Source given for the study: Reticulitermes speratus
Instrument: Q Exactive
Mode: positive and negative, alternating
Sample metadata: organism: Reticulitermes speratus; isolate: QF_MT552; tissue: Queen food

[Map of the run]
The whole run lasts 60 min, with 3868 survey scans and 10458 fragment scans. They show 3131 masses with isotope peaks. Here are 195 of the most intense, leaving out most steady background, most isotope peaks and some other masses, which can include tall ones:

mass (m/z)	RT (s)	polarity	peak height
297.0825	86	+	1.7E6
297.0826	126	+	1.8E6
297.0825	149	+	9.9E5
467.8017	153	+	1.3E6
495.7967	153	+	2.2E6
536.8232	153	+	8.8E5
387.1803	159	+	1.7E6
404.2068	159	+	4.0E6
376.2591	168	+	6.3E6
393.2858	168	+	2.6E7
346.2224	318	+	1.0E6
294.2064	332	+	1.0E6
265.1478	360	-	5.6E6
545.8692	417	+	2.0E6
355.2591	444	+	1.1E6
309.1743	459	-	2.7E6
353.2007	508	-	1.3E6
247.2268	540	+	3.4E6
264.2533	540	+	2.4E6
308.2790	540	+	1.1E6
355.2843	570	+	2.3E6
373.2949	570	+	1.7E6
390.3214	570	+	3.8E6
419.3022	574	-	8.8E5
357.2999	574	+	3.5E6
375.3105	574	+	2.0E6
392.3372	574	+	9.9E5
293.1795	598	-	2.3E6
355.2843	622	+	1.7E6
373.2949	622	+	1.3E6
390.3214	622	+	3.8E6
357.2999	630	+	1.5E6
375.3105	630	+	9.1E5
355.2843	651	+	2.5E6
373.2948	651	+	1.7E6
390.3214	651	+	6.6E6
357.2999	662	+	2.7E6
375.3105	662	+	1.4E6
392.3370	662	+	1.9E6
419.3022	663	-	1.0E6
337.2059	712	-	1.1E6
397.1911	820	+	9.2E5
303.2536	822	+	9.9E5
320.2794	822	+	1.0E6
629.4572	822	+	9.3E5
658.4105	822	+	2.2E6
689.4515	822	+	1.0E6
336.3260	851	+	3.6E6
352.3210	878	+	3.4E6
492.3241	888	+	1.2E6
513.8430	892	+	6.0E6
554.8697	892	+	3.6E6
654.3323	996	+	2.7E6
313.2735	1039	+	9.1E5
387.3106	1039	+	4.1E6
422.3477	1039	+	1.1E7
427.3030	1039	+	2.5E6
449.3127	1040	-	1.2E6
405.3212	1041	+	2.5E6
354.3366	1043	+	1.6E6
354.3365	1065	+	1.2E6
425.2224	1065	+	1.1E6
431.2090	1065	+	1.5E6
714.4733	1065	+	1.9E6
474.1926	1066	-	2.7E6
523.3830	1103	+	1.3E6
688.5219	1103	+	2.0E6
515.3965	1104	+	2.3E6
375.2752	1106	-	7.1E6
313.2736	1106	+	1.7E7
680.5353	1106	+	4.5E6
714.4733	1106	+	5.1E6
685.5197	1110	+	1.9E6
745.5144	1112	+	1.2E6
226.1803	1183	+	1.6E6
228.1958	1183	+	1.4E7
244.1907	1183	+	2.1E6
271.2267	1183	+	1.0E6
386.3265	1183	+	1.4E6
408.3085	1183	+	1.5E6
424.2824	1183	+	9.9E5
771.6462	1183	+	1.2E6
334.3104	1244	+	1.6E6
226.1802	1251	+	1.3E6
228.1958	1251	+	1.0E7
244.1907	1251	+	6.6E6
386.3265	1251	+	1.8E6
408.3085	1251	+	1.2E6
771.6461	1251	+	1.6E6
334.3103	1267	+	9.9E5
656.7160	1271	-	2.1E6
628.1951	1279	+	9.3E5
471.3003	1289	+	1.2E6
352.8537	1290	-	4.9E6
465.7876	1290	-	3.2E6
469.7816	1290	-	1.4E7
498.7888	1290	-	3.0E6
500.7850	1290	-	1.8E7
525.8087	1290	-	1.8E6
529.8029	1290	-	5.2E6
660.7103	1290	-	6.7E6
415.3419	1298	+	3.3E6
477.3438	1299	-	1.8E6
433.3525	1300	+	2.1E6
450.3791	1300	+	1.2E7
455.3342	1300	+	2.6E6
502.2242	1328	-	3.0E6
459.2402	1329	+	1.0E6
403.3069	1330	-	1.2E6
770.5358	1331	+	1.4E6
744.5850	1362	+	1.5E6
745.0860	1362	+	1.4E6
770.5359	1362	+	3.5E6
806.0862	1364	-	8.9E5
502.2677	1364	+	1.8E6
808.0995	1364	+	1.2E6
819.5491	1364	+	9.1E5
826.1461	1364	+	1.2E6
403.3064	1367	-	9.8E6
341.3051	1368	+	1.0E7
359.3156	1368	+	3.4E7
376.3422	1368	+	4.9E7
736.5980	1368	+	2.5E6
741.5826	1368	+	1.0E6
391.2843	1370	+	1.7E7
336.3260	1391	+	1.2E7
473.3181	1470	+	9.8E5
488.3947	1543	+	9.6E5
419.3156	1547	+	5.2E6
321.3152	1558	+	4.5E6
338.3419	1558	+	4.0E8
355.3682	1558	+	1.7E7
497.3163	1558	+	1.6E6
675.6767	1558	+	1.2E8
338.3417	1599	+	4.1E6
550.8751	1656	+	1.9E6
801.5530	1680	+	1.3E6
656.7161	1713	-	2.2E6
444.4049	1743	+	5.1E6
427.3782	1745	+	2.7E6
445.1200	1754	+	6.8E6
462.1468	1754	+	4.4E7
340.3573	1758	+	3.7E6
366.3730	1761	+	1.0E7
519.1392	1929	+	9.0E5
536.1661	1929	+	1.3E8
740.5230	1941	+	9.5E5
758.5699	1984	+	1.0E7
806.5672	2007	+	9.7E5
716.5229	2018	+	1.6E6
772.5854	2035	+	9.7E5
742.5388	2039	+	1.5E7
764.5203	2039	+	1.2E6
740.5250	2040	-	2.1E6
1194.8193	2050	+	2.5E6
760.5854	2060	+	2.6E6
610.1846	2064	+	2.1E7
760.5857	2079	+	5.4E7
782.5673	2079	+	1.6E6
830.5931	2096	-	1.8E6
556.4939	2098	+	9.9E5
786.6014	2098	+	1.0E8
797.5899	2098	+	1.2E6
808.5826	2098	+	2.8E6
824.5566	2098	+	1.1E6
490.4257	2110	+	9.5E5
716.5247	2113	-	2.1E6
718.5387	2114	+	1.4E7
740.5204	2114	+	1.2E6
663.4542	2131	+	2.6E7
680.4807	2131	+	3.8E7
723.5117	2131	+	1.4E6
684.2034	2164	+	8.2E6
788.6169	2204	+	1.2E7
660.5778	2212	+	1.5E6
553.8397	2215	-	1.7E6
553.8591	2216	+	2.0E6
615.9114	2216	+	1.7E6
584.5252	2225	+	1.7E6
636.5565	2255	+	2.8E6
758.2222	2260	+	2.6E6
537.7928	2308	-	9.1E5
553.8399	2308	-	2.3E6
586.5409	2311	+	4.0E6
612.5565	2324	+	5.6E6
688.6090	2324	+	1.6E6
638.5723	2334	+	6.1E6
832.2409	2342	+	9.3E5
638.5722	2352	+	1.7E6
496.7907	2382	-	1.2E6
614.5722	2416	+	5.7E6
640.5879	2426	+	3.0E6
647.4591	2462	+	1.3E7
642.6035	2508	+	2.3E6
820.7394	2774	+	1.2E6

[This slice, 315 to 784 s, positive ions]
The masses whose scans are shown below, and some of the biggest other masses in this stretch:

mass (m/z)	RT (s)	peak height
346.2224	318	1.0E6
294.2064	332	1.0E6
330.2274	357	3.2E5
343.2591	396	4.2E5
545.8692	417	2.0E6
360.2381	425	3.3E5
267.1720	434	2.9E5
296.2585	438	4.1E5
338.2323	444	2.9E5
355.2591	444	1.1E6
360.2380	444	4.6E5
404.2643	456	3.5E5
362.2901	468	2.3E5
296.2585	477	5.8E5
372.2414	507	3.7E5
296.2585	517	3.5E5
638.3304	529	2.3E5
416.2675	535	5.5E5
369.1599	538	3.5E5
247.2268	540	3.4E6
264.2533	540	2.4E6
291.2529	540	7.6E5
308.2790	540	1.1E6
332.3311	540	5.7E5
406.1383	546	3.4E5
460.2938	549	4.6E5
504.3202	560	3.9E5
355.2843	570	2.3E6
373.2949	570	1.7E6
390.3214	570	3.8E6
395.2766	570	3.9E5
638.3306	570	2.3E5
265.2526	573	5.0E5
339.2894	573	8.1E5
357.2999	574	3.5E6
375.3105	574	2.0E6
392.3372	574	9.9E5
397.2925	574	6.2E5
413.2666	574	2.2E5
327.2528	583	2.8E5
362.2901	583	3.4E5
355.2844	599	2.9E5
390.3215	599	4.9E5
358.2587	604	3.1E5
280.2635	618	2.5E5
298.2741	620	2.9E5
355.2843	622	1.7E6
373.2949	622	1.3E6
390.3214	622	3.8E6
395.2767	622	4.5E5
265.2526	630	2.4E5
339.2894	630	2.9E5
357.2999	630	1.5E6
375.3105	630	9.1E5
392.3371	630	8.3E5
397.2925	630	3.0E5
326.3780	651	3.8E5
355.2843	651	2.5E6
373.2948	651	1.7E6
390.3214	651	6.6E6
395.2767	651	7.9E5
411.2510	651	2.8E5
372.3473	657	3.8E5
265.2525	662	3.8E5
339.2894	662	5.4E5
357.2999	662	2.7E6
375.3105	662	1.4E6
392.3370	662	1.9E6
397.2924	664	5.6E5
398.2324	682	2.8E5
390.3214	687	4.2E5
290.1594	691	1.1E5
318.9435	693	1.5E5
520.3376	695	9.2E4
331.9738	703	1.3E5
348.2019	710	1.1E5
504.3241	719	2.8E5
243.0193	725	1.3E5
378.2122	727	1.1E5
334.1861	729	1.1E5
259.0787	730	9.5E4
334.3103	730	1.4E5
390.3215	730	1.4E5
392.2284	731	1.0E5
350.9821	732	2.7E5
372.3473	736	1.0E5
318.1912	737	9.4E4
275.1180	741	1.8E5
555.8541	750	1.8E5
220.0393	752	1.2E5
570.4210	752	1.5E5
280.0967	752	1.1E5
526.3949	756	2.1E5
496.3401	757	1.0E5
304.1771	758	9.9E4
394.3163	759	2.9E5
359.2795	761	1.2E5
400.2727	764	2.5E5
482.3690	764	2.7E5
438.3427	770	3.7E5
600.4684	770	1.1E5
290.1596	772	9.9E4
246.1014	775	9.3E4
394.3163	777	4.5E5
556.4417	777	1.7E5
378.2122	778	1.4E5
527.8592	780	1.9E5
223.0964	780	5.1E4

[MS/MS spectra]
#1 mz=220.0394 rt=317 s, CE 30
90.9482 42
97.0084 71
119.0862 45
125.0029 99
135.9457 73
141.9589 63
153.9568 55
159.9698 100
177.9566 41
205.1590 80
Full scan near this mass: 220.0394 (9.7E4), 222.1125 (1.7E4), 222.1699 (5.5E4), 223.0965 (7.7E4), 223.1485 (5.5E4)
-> Probably not a sample metabolite as such: iron adduct ion, FeC7H16O4+. (p = 0.68)

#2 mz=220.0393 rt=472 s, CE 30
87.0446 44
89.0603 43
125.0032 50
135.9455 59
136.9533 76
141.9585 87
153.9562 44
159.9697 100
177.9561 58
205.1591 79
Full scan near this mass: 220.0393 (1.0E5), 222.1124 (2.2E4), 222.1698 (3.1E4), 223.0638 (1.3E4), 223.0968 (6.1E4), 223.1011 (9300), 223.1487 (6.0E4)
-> Probably not a sample metabolite as such: iron adduct ion, FeC7H16O4+. (p = 0.68)

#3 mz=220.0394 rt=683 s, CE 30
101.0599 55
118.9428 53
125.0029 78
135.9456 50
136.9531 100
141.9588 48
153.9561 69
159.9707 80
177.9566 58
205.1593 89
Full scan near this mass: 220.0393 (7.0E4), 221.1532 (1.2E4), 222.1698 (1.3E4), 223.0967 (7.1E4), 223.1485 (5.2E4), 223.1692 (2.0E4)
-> Probably not a sample metabolite as such: iron adduct ion, FeC7H16O4+. (p = 0.71)

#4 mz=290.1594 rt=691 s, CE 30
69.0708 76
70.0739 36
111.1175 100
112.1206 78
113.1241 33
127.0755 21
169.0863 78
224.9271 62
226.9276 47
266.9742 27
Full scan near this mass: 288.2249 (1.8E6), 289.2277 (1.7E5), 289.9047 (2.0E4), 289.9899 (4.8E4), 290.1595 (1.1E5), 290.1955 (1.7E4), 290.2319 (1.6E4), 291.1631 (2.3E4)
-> Tentative composition C13H24NO6+. (p = 0.64).
Annotated peaks: 69.0708 C5H9+; 111.1175 C8H15+; 127.0755 C7H11O2+; 169.0863 C9H13O3+

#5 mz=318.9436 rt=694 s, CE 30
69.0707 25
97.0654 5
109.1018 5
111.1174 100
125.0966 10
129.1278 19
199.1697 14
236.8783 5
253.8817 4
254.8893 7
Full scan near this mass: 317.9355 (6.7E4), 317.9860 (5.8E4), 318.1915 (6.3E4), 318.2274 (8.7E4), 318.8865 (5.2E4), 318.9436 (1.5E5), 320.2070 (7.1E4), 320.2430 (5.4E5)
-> No annotation. The spectrum may be mixed.

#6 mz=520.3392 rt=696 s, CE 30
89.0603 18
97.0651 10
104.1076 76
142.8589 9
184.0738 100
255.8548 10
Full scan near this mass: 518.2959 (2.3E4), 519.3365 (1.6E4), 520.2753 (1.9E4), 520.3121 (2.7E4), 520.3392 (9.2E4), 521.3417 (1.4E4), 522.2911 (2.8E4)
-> [M+H]+ of LPC 18:2, C26H50NO7P (rule-based lipid annotation). Double-bond position and branching are not determined.
Annotated peaks: 97.0651 C6H9O+; 104.1076 C5H14NO+; 184.0738 C5H15NO4P+

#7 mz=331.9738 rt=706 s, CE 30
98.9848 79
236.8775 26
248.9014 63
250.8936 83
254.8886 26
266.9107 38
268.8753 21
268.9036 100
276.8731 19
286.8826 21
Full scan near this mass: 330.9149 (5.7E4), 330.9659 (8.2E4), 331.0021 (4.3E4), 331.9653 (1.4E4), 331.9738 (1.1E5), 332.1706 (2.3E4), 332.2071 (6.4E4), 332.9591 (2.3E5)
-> Likely inorganic or metal-containing ion. (p = 0.80) The spectrum may be mixed.

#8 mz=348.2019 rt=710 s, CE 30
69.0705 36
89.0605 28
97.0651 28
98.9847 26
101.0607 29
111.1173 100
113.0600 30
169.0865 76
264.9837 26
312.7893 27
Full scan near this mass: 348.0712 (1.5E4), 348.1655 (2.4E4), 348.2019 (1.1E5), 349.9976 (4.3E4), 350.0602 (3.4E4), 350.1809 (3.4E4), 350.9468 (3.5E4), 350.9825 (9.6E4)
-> Tentative formulas, best first: C16H30NO7+, score 0.37.

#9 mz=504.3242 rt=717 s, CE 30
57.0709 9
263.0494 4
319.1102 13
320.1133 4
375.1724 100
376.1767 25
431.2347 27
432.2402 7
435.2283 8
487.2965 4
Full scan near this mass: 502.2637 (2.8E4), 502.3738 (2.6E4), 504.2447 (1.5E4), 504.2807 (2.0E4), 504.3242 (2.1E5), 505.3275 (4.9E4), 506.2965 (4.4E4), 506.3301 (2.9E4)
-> [M+NH4]+ of C29H43O4P; best candidate, uncertain: CC(C)(C)c1cc2c(c(C(C)(C)C)c1)OP(=O)(O)Oc1c(cc(C(C)(C)C)cc1C(C)(C)C)C2. (p = 0.59).
Possible structures for C29H43O4P [M+NH4]+ (probability): CC(C)(C)c1cc2c(c(C(C)(C)C)c1)OP(=O)(O)Oc1c(cc(C(C)(C)C)cc1C(C)(C)C)C2, p=0.59; none of these, p=0.41
Annotated peaks: 57.0709 C4H9+; 319.1102 C17H20O4P+; 375.1724 C21H28O4P+; 431.2347 C25H36O4P+ (C4H11N lost)

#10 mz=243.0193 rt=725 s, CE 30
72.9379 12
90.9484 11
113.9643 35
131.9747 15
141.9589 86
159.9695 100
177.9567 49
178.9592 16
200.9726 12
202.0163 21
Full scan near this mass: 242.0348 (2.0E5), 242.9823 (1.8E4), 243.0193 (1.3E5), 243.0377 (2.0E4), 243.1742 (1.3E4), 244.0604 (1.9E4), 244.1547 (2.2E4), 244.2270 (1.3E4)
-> Likely inorganic or metal-containing ion. (p = 0.80)

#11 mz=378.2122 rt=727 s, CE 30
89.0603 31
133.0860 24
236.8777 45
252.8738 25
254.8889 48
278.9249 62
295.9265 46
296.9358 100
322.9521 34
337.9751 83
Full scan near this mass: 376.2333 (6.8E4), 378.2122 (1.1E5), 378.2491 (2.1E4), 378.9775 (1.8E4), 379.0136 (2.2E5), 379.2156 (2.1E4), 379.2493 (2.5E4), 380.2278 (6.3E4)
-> Unassigned.

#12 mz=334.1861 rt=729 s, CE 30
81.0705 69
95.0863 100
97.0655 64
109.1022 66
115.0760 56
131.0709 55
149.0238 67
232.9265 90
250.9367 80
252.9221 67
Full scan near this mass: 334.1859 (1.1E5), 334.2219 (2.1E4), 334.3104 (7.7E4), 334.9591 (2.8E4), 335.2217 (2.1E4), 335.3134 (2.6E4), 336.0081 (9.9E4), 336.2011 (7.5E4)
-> Tentative composition C15H28NO7+. The call may need more than this one scan. (p = 0.82) The spectrum may be mixed.
Annotated peaks: 81.0705 C6H9+; 95.0863 C7H11+; 97.0655 C6H9O+; 109.1022 C8H13+; 115.0760 C6H11O2+; 131.0709 C6H11O3+; 149.0238 C8H5O3+

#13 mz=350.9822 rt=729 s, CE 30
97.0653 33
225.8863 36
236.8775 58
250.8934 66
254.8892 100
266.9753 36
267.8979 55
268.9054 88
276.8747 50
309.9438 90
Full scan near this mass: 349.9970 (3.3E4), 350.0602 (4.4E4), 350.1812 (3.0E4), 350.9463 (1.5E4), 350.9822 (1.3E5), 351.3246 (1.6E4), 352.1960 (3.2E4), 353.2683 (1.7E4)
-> Likely inorganic or metal-containing ion. (p = 0.80)

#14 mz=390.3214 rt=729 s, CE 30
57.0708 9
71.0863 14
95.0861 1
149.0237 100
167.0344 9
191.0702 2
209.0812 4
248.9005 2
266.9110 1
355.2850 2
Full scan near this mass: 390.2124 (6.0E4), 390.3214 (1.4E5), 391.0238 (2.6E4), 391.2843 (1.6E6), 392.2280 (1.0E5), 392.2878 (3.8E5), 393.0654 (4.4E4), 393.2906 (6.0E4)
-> Ion C21H44NO5+, likely [M+NH4]+ of C21H40O5; structure open.

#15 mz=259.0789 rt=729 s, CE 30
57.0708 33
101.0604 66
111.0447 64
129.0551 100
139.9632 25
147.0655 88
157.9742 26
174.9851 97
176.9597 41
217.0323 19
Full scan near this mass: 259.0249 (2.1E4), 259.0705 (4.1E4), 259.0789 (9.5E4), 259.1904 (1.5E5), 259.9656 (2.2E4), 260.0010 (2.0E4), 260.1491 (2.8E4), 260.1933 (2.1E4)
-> Tentative formulas, best first: C9H16NaO7+, score 0.24. The spectrum may be mixed.

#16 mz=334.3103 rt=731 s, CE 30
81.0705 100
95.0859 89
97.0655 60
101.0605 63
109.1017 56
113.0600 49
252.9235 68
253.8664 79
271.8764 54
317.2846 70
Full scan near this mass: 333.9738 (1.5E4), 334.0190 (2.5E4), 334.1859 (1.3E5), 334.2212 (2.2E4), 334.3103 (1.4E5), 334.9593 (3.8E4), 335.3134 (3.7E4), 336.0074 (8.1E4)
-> Tentative composition C22H40NO+. Some main peaks are unassigned, so the spectrum may be mixed. The spectrum may be mixed.

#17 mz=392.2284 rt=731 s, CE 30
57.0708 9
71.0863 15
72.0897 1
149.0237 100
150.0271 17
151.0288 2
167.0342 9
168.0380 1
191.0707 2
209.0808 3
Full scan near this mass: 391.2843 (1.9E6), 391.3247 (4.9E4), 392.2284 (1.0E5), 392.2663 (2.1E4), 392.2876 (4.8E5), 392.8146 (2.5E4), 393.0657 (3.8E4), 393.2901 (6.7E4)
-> Tentative composition C18H34NO8+. The call may need more than this one scan. (p = 0.58) The spectrum may be mixed.
Annotated peaks: 57.0708 C4H9+; 71.0863 C5H11+; 149.0237 C8H5O3+; 167.0342 C8H7O4+

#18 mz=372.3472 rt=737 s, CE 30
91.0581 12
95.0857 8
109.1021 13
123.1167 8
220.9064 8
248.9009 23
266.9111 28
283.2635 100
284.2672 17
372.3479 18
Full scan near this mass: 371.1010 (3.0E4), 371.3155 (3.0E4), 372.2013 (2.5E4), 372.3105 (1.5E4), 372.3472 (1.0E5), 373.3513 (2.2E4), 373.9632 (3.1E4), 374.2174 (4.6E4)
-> Likely 2-hexadecanoyloxyethyl-(2-hydroxyethyl)-dimethylazanium, CCCCCCCCCCCCCCCC(=O)OCC[N+](C)(C)CCO or a close isomer (C22H46NO3, [M]+). (p = 0.71).
Annotated peaks: 95.0857 C7H11+; 109.1021 C8H13+; 123.1167 C9H15+; 283.2635 C18H35O2+ (C4H11NO lost); 372.3479 C22H46NO3+ (precursor)

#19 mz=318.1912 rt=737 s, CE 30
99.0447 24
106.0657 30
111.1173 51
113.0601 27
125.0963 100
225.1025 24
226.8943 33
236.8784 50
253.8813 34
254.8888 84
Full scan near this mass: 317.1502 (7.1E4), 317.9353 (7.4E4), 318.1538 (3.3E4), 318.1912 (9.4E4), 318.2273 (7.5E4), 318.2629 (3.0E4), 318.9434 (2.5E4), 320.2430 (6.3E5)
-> Tentative composition C15H28NO6+. The call may need more than this one scan. (p = 0.83) The spectrum may be mixed.
Annotated peaks: 99.0447 C5H7O2+; 111.1173 C8H15+; 113.0601 C6H9O2+; 125.0963 C8H13O+

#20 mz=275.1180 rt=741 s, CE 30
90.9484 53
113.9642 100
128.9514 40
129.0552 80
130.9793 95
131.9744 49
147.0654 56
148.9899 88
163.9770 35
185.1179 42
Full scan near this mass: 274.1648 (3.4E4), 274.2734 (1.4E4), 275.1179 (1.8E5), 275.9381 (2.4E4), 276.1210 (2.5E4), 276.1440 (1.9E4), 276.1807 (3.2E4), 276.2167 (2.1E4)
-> Probably not a sample metabolite as such: iron adduct ion, FeC11H25NO3+. (p = 0.91)

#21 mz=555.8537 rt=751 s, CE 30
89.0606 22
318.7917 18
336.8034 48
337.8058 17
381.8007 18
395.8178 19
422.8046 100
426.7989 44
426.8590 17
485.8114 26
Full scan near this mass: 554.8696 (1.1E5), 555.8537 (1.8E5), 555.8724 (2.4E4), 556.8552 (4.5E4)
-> Likely inorganic or metal-containing ion. (p = 0.65)

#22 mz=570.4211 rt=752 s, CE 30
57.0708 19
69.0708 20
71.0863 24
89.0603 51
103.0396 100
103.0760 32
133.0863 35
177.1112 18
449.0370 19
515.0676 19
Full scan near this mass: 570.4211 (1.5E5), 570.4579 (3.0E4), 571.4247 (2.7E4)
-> Tentative composition C28H60NO10+. (p = 0.74).
Annotated peaks: 57.0708 C4H9+; 69.0708 C5H9+; 71.0863 C5H11+; 89.0603 C4H9O2+; 103.0396 C4H7O3+; 103.0760 C5H11O2+; 133.0863 C6H13O3+

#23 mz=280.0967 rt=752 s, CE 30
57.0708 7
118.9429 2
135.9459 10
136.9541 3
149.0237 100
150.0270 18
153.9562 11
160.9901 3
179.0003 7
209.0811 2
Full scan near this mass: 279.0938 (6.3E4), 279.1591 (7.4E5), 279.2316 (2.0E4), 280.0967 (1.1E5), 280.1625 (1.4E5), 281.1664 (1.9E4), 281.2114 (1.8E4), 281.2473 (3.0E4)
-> Tentative formulas, best first: C17H14NO3+, score 0.40. The spectrum may be mixed.

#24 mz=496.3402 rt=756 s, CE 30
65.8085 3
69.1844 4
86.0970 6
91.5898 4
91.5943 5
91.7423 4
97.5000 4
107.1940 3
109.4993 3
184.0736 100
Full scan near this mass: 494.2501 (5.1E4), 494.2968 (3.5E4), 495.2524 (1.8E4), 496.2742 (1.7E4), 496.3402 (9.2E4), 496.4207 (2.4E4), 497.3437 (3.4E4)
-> The ion is C24H51NO7P+. (p = 0.99).
Annotated peaks: 86.0970 C5H12N+; 184.0736 C5H15NO4P+

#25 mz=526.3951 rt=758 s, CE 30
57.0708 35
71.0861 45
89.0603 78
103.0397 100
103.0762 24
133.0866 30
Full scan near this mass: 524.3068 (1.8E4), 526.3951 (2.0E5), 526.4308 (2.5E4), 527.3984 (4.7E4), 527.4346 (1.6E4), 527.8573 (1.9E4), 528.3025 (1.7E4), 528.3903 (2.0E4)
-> Tentatively CCCCCCCCCCCCOCCOCCOCCOCCOCCOCCOCC(=O)O or a related isomer (C26H52O9, [M+NH4]+). (p = 0.61). Likely class: Carboxylic acids and derivatives.
Annotated peaks: 57.0708 C4H9+; 71.0861 C5H11+; 89.0603 C4H9O2+; 103.0397 C4H7O3+; 103.0762 C5H11O2+; 133.0866 C6H13O3+

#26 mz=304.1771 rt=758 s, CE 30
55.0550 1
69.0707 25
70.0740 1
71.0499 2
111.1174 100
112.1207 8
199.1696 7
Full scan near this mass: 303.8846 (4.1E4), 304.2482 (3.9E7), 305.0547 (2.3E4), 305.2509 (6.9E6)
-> Tentatively N=C(N)NCCCC1NC(=O)C(Cc2ccccc2)NC1=O or a related isomer (C15H21N5O2, [M+H]+). The call may need more than this one scan. (p = 0.50) The spectrum may be mixed.
Annotated peaks: 69.0707 C5H9+; 111.1174 C8H15+

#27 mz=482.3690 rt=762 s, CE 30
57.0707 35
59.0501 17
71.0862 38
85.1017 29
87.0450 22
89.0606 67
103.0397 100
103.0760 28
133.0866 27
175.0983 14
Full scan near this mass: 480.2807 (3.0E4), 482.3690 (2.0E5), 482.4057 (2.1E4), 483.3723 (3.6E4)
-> Ion C24H52NO8+, likely [M+NH4]+ of C24H48O8; structure open. (p = 0.96).
Possible structures for C24H48O8 [M+NH4]+ (probability): 3,6,9,12,15,18-Hexaoxatriacontanoic acid, CCCCCCCCCCCCOCCOCCOCCOCCOCCOCC(=O)O, p=0.24; CCCCCCCCOCCOCCOCCOCCOCCOCC(=O)OC(C)(C)C, p=0.07; none of these, p=0.69
Annotated peaks: 57.0707 C4H9+; 59.0501 C3H7O+; 71.0862 C5H11+; 85.1017 C6H13+; 87.0450 C4H7O2+; 89.0606 C4H9O2+; 103.0397 C4H7O3+; 103.0760 C5H11O2+; 133.0866 C6H13O3+

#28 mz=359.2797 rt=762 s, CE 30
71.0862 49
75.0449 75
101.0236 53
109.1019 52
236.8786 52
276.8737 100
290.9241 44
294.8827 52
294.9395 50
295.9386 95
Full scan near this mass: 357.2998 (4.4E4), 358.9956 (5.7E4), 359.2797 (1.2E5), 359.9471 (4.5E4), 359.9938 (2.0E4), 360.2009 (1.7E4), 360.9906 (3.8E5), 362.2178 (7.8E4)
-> Not annotated. The spectrum may be mixed.

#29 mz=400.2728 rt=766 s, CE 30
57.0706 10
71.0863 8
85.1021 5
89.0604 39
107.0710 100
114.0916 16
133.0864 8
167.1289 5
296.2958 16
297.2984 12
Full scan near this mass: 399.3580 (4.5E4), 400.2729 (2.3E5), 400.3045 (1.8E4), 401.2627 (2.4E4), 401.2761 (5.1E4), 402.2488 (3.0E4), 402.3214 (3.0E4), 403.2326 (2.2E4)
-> Tentatively 2-(2-tetradecoxyethoxy)ethyl hydrogen sulfate, CCCCCCCCCCCCCCOCCOCCOS(=O)(=O)O or a related isomer (C18H38O6S, [M+NH4]+). (p = 0.57).
Annotated peaks: 57.0706 C4H9+; 71.0863 C5H11+; 85.1021 C6H13+; 89.0604 C4H9O2+; 107.0710 C4H11O3+; 133.0864 C6H13O3+

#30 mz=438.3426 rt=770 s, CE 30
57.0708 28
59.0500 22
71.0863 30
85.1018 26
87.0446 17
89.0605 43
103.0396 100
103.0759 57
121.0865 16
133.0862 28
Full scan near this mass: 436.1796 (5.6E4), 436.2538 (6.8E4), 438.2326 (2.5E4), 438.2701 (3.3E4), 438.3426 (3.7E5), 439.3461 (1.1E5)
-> Ion C22H48NO7+, likely [M+NH4]+ of C22H44O7; structure open. (p = 0.96).
Possible structures for C22H44O7 [M+NH4]+ (probability): 3,6,9,12,15-Pentaoxaheptacosanoicacid, CCCCCCCCCCCCOCCOCCOCCOCCOCC(=O)O, p=0.49; none of these, p=0.51
Annotated peaks: 57.0708 C4H9+; 59.0500 C3H7O+; 71.0863 C5H11+; 85.1018 C6H13+; 87.0446 C4H7O2+; 89.0605 C4H9O2+; 103.0396 C4H7O3+; 103.0759 C5H11O2+; 121.0865 C5H13O3+; 133.0862 C6H13O3+

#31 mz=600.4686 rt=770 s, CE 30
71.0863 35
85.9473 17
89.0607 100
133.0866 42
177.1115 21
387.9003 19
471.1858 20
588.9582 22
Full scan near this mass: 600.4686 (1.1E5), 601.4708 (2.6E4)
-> Tentatively Polidocanol, CCCCCCCCCCCCOCCOCCOCCOCCOCCOCCOCCOCCOCCO or a related isomer (C30H62O10, [M+NH4]+). (p = 0.56). Likely class: Organooxygen compounds.
Annotated peaks: 71.0863 C5H11+; 89.0607 C4H9O2+; 133.0866 C6H13O3+

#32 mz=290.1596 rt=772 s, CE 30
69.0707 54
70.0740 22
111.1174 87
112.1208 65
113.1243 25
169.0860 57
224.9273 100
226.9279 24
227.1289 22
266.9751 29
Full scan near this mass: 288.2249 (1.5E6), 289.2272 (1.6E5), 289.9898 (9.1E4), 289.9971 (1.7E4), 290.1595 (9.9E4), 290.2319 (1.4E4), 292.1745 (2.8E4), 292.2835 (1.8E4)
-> Tentative composition C13H24NO6+. Some main peaks are unassigned, so the spectrum may be mixed. The spectrum may be mixed.

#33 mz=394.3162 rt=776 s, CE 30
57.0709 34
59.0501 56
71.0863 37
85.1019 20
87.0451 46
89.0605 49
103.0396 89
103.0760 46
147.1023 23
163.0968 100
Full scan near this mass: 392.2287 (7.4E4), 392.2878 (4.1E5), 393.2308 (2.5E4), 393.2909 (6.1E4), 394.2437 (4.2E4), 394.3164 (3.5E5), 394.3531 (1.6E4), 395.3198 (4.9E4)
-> Ion C20H44NO6+, likely [M+NH4]+ of C20H40O6; structure open. (p = 0.95).
Possible structures for C20H40O6 [M+NH4]+ (probability): 2-[2-[2-(2-dodecoxyethoxy)ethoxy]ethoxy]acetic acid, CCCCCCCCCCCCOCCOCCOCCOCC(=O)O, p=0.44; none of these, p=0.56
Annotated peaks: 57.0709 C4H9+; 59.0501 C3H7O+; 71.0863 C5H11+; 85.1019 C6H13+; 87.0451 C4H7O2+; 89.0605 C4H9O2+; 103.0396 C4H7O3+; 103.0760 C5H11O2+; 147.1023 C7H15O3+; 163.0968 C7H15O4+

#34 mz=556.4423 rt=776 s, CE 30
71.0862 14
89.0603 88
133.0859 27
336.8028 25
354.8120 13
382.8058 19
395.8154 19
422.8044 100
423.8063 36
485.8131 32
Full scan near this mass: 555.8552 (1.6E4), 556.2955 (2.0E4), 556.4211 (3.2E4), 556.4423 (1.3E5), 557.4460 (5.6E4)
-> Tentative composition C28H62NO9+. Some main peaks are unassigned, so the spectrum may be mixed.

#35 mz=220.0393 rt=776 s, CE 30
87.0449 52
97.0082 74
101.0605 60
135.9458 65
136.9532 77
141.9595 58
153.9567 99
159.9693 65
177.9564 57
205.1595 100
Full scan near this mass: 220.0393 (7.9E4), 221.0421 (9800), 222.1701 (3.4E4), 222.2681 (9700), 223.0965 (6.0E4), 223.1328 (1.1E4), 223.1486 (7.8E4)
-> Probably not a sample metabolite as such: iron adduct ion, FeC7H16O4+. (p = 0.71)

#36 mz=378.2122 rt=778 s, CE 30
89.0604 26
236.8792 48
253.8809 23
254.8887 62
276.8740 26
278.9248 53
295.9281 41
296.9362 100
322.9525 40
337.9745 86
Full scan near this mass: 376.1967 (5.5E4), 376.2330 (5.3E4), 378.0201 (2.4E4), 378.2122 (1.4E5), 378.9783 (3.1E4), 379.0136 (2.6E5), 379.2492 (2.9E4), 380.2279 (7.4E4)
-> Unknown.

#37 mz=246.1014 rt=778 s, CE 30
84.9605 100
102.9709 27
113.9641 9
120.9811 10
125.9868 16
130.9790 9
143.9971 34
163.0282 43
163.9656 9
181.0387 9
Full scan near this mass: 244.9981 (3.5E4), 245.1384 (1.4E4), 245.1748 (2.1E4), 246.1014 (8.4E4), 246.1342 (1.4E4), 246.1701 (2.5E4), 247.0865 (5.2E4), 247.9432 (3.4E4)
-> Probably not a sample metabolite as such: calcium adduct ion, CaC9H20NO4+. (p = 0.85)

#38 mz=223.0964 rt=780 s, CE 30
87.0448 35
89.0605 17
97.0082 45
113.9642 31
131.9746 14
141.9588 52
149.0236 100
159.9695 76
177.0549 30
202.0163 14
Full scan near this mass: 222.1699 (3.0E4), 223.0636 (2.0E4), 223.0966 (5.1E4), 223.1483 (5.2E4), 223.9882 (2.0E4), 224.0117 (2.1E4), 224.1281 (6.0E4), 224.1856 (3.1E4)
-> Likely Diethyl phthalate, CCOC(=O)c1ccccc1C(=O)OCC or a close isomer (C12H14O4, [M+H]+). Some main peaks are unassigned, so the spectrum may be mixed. The spectrum may be mixed.

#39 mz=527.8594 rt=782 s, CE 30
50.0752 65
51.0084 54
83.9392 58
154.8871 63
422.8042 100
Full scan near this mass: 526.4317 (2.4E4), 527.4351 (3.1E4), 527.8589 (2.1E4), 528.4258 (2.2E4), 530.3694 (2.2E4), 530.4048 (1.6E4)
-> Likely inorganic or metal-containing ion. (p = 0.65) The spectrum may be mixed.

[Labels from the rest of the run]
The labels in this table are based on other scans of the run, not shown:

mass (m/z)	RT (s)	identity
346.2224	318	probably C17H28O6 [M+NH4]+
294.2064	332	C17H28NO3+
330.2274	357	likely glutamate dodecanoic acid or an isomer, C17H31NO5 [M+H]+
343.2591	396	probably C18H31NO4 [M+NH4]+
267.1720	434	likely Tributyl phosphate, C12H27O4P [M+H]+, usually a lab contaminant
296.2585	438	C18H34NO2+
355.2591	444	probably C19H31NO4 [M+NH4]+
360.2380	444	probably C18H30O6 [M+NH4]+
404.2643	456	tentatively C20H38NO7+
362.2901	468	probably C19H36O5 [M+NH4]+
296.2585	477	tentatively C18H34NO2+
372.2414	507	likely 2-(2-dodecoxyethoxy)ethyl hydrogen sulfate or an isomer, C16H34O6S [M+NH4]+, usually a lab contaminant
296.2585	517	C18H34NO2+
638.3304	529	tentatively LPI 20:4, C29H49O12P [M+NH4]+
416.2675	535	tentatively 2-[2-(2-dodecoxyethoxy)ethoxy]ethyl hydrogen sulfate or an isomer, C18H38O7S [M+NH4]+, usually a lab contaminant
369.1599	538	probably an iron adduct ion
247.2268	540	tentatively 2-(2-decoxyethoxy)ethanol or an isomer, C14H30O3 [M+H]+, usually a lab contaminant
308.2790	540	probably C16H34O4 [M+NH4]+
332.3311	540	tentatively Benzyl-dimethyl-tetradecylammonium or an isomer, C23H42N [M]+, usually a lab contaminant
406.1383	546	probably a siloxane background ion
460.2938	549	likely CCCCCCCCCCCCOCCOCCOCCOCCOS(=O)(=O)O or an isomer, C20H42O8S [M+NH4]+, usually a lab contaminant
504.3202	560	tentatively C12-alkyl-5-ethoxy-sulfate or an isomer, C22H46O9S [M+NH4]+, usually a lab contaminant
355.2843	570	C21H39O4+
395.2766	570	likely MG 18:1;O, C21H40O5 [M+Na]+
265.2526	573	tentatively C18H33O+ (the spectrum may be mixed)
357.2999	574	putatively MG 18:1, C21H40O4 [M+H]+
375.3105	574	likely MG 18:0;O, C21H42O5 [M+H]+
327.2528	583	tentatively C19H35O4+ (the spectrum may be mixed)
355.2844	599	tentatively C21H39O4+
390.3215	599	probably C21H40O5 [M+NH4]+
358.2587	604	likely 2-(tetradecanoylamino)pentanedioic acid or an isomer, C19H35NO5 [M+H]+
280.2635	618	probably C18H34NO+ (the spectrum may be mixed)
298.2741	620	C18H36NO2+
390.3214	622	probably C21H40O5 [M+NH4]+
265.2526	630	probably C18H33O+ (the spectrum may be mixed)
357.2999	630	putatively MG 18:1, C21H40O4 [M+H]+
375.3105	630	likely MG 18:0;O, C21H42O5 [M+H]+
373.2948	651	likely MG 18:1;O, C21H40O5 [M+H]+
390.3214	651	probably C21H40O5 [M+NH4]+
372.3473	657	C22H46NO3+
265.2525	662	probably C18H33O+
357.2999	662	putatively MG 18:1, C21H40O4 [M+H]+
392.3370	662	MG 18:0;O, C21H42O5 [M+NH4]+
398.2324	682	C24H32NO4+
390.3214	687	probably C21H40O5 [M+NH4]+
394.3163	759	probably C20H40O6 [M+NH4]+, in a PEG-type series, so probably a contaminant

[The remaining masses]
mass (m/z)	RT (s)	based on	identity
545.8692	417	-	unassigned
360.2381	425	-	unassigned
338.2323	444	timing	probably [M+H]+ of the molecule that gives 355.2591 (C19H31NO4)
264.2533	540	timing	probably [M+NH4]+ of the molecule that gives 247.2268 (tentatively 2-(2-decoxyethoxy)ethanol or an isomer), usually a lab contaminant
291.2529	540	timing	probably [M+H]+ of the molecule that gives 308.2790 (C16H34O4)
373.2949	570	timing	probably [M+H]+ of the molecule that gives 395.2766 (likely MG 18:1;O)
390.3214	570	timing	probably [M+NH4]+ of the molecule that gives 395.2766 (likely MG 18:1;O)
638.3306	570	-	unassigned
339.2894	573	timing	probably [M+H-H2O]+ of the molecule that gives 357.2999 (putatively MG 18:1)
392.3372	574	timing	probably [M+NH4]+ of the molecule that gives 375.3105 (likely MG 18:0;O)
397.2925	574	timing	probably [M+Na]+ of the molecule that gives 375.3105 (likely MG 18:0;O)
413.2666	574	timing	probably [M+K]+ of the molecule that gives 375.3105 (likely MG 18:0;O)
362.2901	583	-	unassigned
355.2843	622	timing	probably [M+H-H2O]+ of the molecule that gives 390.3214 (C21H40O5)
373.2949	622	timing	probably [M+H]+ of the molecule that gives 390.3214 (C21H40O5)
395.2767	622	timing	probably [M+Na]+ of the molecule that gives 390.3214 (C21H40O5)
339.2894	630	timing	probably [M+H-H2O]+ of the molecule that gives 357.2999 (putatively MG 18:1)
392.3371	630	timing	probably [M+NH4]+ of the molecule that gives 375.3105 (likely MG 18:0;O)
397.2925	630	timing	probably [M+Na]+ of the molecule that gives 375.3105 (likely MG 18:0;O)
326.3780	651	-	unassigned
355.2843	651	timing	probably [M+H-H2O]+ of the molecule that gives 373.2948 (likely MG 18:1;O)
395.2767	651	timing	probably [M+Na]+ of the molecule that gives 373.2948 (likely MG 18:1;O)
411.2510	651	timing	probably [M+K]+ of the molecule that gives 373.2948 (likely MG 18:1;O)
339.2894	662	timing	probably [M+H-H2O]+ of the molecule that gives 357.2999 (putatively MG 18:1)
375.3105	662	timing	probably [M+H]+ of the molecule that gives 392.3370 (MG 18:0;O)
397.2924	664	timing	probably [M+Na]+ of the molecule that gives 392.3370 (MG 18:0;O)
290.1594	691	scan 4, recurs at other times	tentatively C13H24NO6+ (perhaps background, or a peak's tail)
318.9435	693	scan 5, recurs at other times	unassigned (perhaps background, or a peak's tail)
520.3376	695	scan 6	LPC 18:2, C26H50NO7P [M+H]+
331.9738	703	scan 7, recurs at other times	probably an inorganic or metal-containing ion (perhaps background, or a peak's tail)
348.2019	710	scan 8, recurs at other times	unassigned (perhaps background, or a peak's tail)
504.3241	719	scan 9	tentatively CC(C)(C)c1cc2c(c(C(C)(C)C)c1)OP(=O)(O)Oc1c(cc(C(C)(C)C)cc1C(C)(C)C)C2, C29H43O4P [M+NH4]+, usually a lab contaminant
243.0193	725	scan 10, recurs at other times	probably an inorganic or metal-containing ion (perhaps background, or a peak's tail)
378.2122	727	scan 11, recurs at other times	unassigned (perhaps background, or a peak's tail)
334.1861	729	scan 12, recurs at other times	tentatively C15H28NO7+ (the spectrum may be mixed) (perhaps background, or a peak's tail)
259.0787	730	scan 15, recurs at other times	unassigned (perhaps background, or a peak's tail)
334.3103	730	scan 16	tentatively C22H40NO+ (the spectrum may be mixed)
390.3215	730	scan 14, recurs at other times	probably C21H40O5 [M+NH4]+ (perhaps background, or a peak's tail)
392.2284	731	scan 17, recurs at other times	tentatively C18H34NO8+ (the spectrum may be mixed) (perhaps background, or a peak's tail)
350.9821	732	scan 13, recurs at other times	probably an inorganic or metal-containing ion (perhaps background, or a peak's tail)
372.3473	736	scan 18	likely 2-hexadecanoyloxyethyl-(2-hydroxyethyl)-dimethylazanium or an isomer, C22H46NO3 [M]+
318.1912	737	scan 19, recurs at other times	tentatively C15H28NO6+ (the spectrum may be mixed) (perhaps background, or a peak's tail)
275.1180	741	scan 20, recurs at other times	probably an iron adduct ion (perhaps background, or a peak's tail)
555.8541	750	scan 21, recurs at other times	probably an inorganic or metal-containing ion (perhaps background, or a peak's tail)
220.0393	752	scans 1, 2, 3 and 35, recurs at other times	probably an iron adduct ion (perhaps background, or a peak's tail)
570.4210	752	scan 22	tentatively C28H60NO10+, in a PEG-type series, so probably a contaminant
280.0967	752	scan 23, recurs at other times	unassigned (perhaps background, or a peak's tail)
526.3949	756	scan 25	tentatively CCCCCCCCCCCCOCCOCCOCCOCCOCCOCCOCC(=O)O or an isomer, C26H52O9 [M+NH4]+, usually a lab contaminant
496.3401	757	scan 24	C24H51NO7P+
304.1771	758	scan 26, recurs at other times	tentatively N=C(N)NCCCC1NC(=O)C(Cc2ccccc2)NC1=O or an isomer, C15H21N5O2 [M+H]+ (the spectrum may be mixed) (perhaps background, or a peak's tail)
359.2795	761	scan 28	unassigned
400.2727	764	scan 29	tentatively 2-(2-tetradecoxyethoxy)ethyl hydrogen sulfate or an isomer, C18H38O6S [M+NH4]+, usually a lab contaminant
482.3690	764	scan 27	probably C24H48O8 [M+NH4]+, in a PEG-type series, so probably a contaminant
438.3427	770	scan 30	probably C22H44O7 [M+NH4]+, in a PEG-type series, so probably a contaminant
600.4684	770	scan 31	tentatively Polidocanol or an isomer, C30H62O10 [M+NH4]+, usually a lab contaminant
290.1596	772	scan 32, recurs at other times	tentatively C13H24NO6+ (the spectrum may be mixed) (perhaps background, or a peak's tail)
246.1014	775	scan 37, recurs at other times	probably a calcium adduct ion (perhaps background, or a peak's tail)
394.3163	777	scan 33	probably C20H40O6 [M+NH4]+, in a PEG-type series, so probably a contaminant
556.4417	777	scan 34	tentatively C28H62NO9+ (the spectrum may be mixed), in a PEG-type series, so probably a contaminant
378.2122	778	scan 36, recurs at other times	unassigned (perhaps background, or a peak's tail)
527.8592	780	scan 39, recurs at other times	probably an inorganic or metal-containing ion (perhaps background, or a peak's tail)
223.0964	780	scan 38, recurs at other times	likely Diethyl phthalate or an isomer, C12H14O4 [M+H]+ (the spectrum may be mixed), usually a lab contaminant (perhaps background, or a peak's tail)

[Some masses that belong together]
- At 444 s, 2 masses probably come from one molecule, C19H31NO4: 355.2591 [M+NH4]+ and 338.2323 [M+H]+.
- At 540 s, 2 masses probably come from one molecule, tentatively 2-(2-decoxyethoxy)ethanol or an isomer (C14H30O3), usually a lab contaminant: 247.2268 [M+H]+ and 264.2533 [M+NH4]+.
- At 540 s, 2 masses probably come from one molecule, C16H34O4: 308.2790 [M+NH4]+ and 291.2529 [M+H]+.
- At 570 s, 3 masses probably come from one molecule, likely MG 18:1;O (C21H40O5): 395.2766 [M+Na]+, 373.2949 [M+H]+ and 390.3214 [M+NH4]+.
- At 574 s, 2 masses probably come from one molecule, putatively MG 18:1 (C21H40O4): 357.2999 [M+H]+ and 339.2894 [M+H-H2O]+.
- At 574 s, 4 masses probably come from one molecule, likely MG 18:0;O (C21H42O5): 375.3105 [M+H]+, 397.2925 [M+Na]+, 392.3372 [M+NH4]+ and 413.2666 [M+K]+.
- At 622 s, 4 masses probably come from one molecule, C21H40O5: 390.3214 [M+NH4]+, 373.2949 [M+H]+, 395.2767 [M+Na]+ and 355.2843 [M+H-H2O]+.
- At 630 s, 2 masses probably come from one molecule, putatively MG 18:1 (C21H40O4): 357.2999 [M+H]+ and 339.2894 [M+H-H2O]+.
- At 630 s, 3 masses probably come from one molecule, likely MG 18:0;O (C21H42O5): 375.3105 [M+H]+, 397.2925 [M+Na]+ and 392.3371 [M+NH4]+.
- At 651 s, 4 masses probably come from one molecule, likely MG 18:1;O (C21H40O5): 373.2948 [M+H]+, 395.2767 [M+Na]+, 411.2510 [M+K]+ and 355.2843 [M+H-H2O]+.
- At 662 s, 2 masses probably come from one molecule, putatively MG 18:1 (C21H40O4): 357.2999 [M+H]+ and 339.2894 [M+H-H2O]+.
- At 662 s, 3 masses probably come from one molecule, MG 18:0;O (C21H42O5): 392.3370 [M+NH4]+, 375.3105 [M+H]+ and 397.2924 [M+Na]+.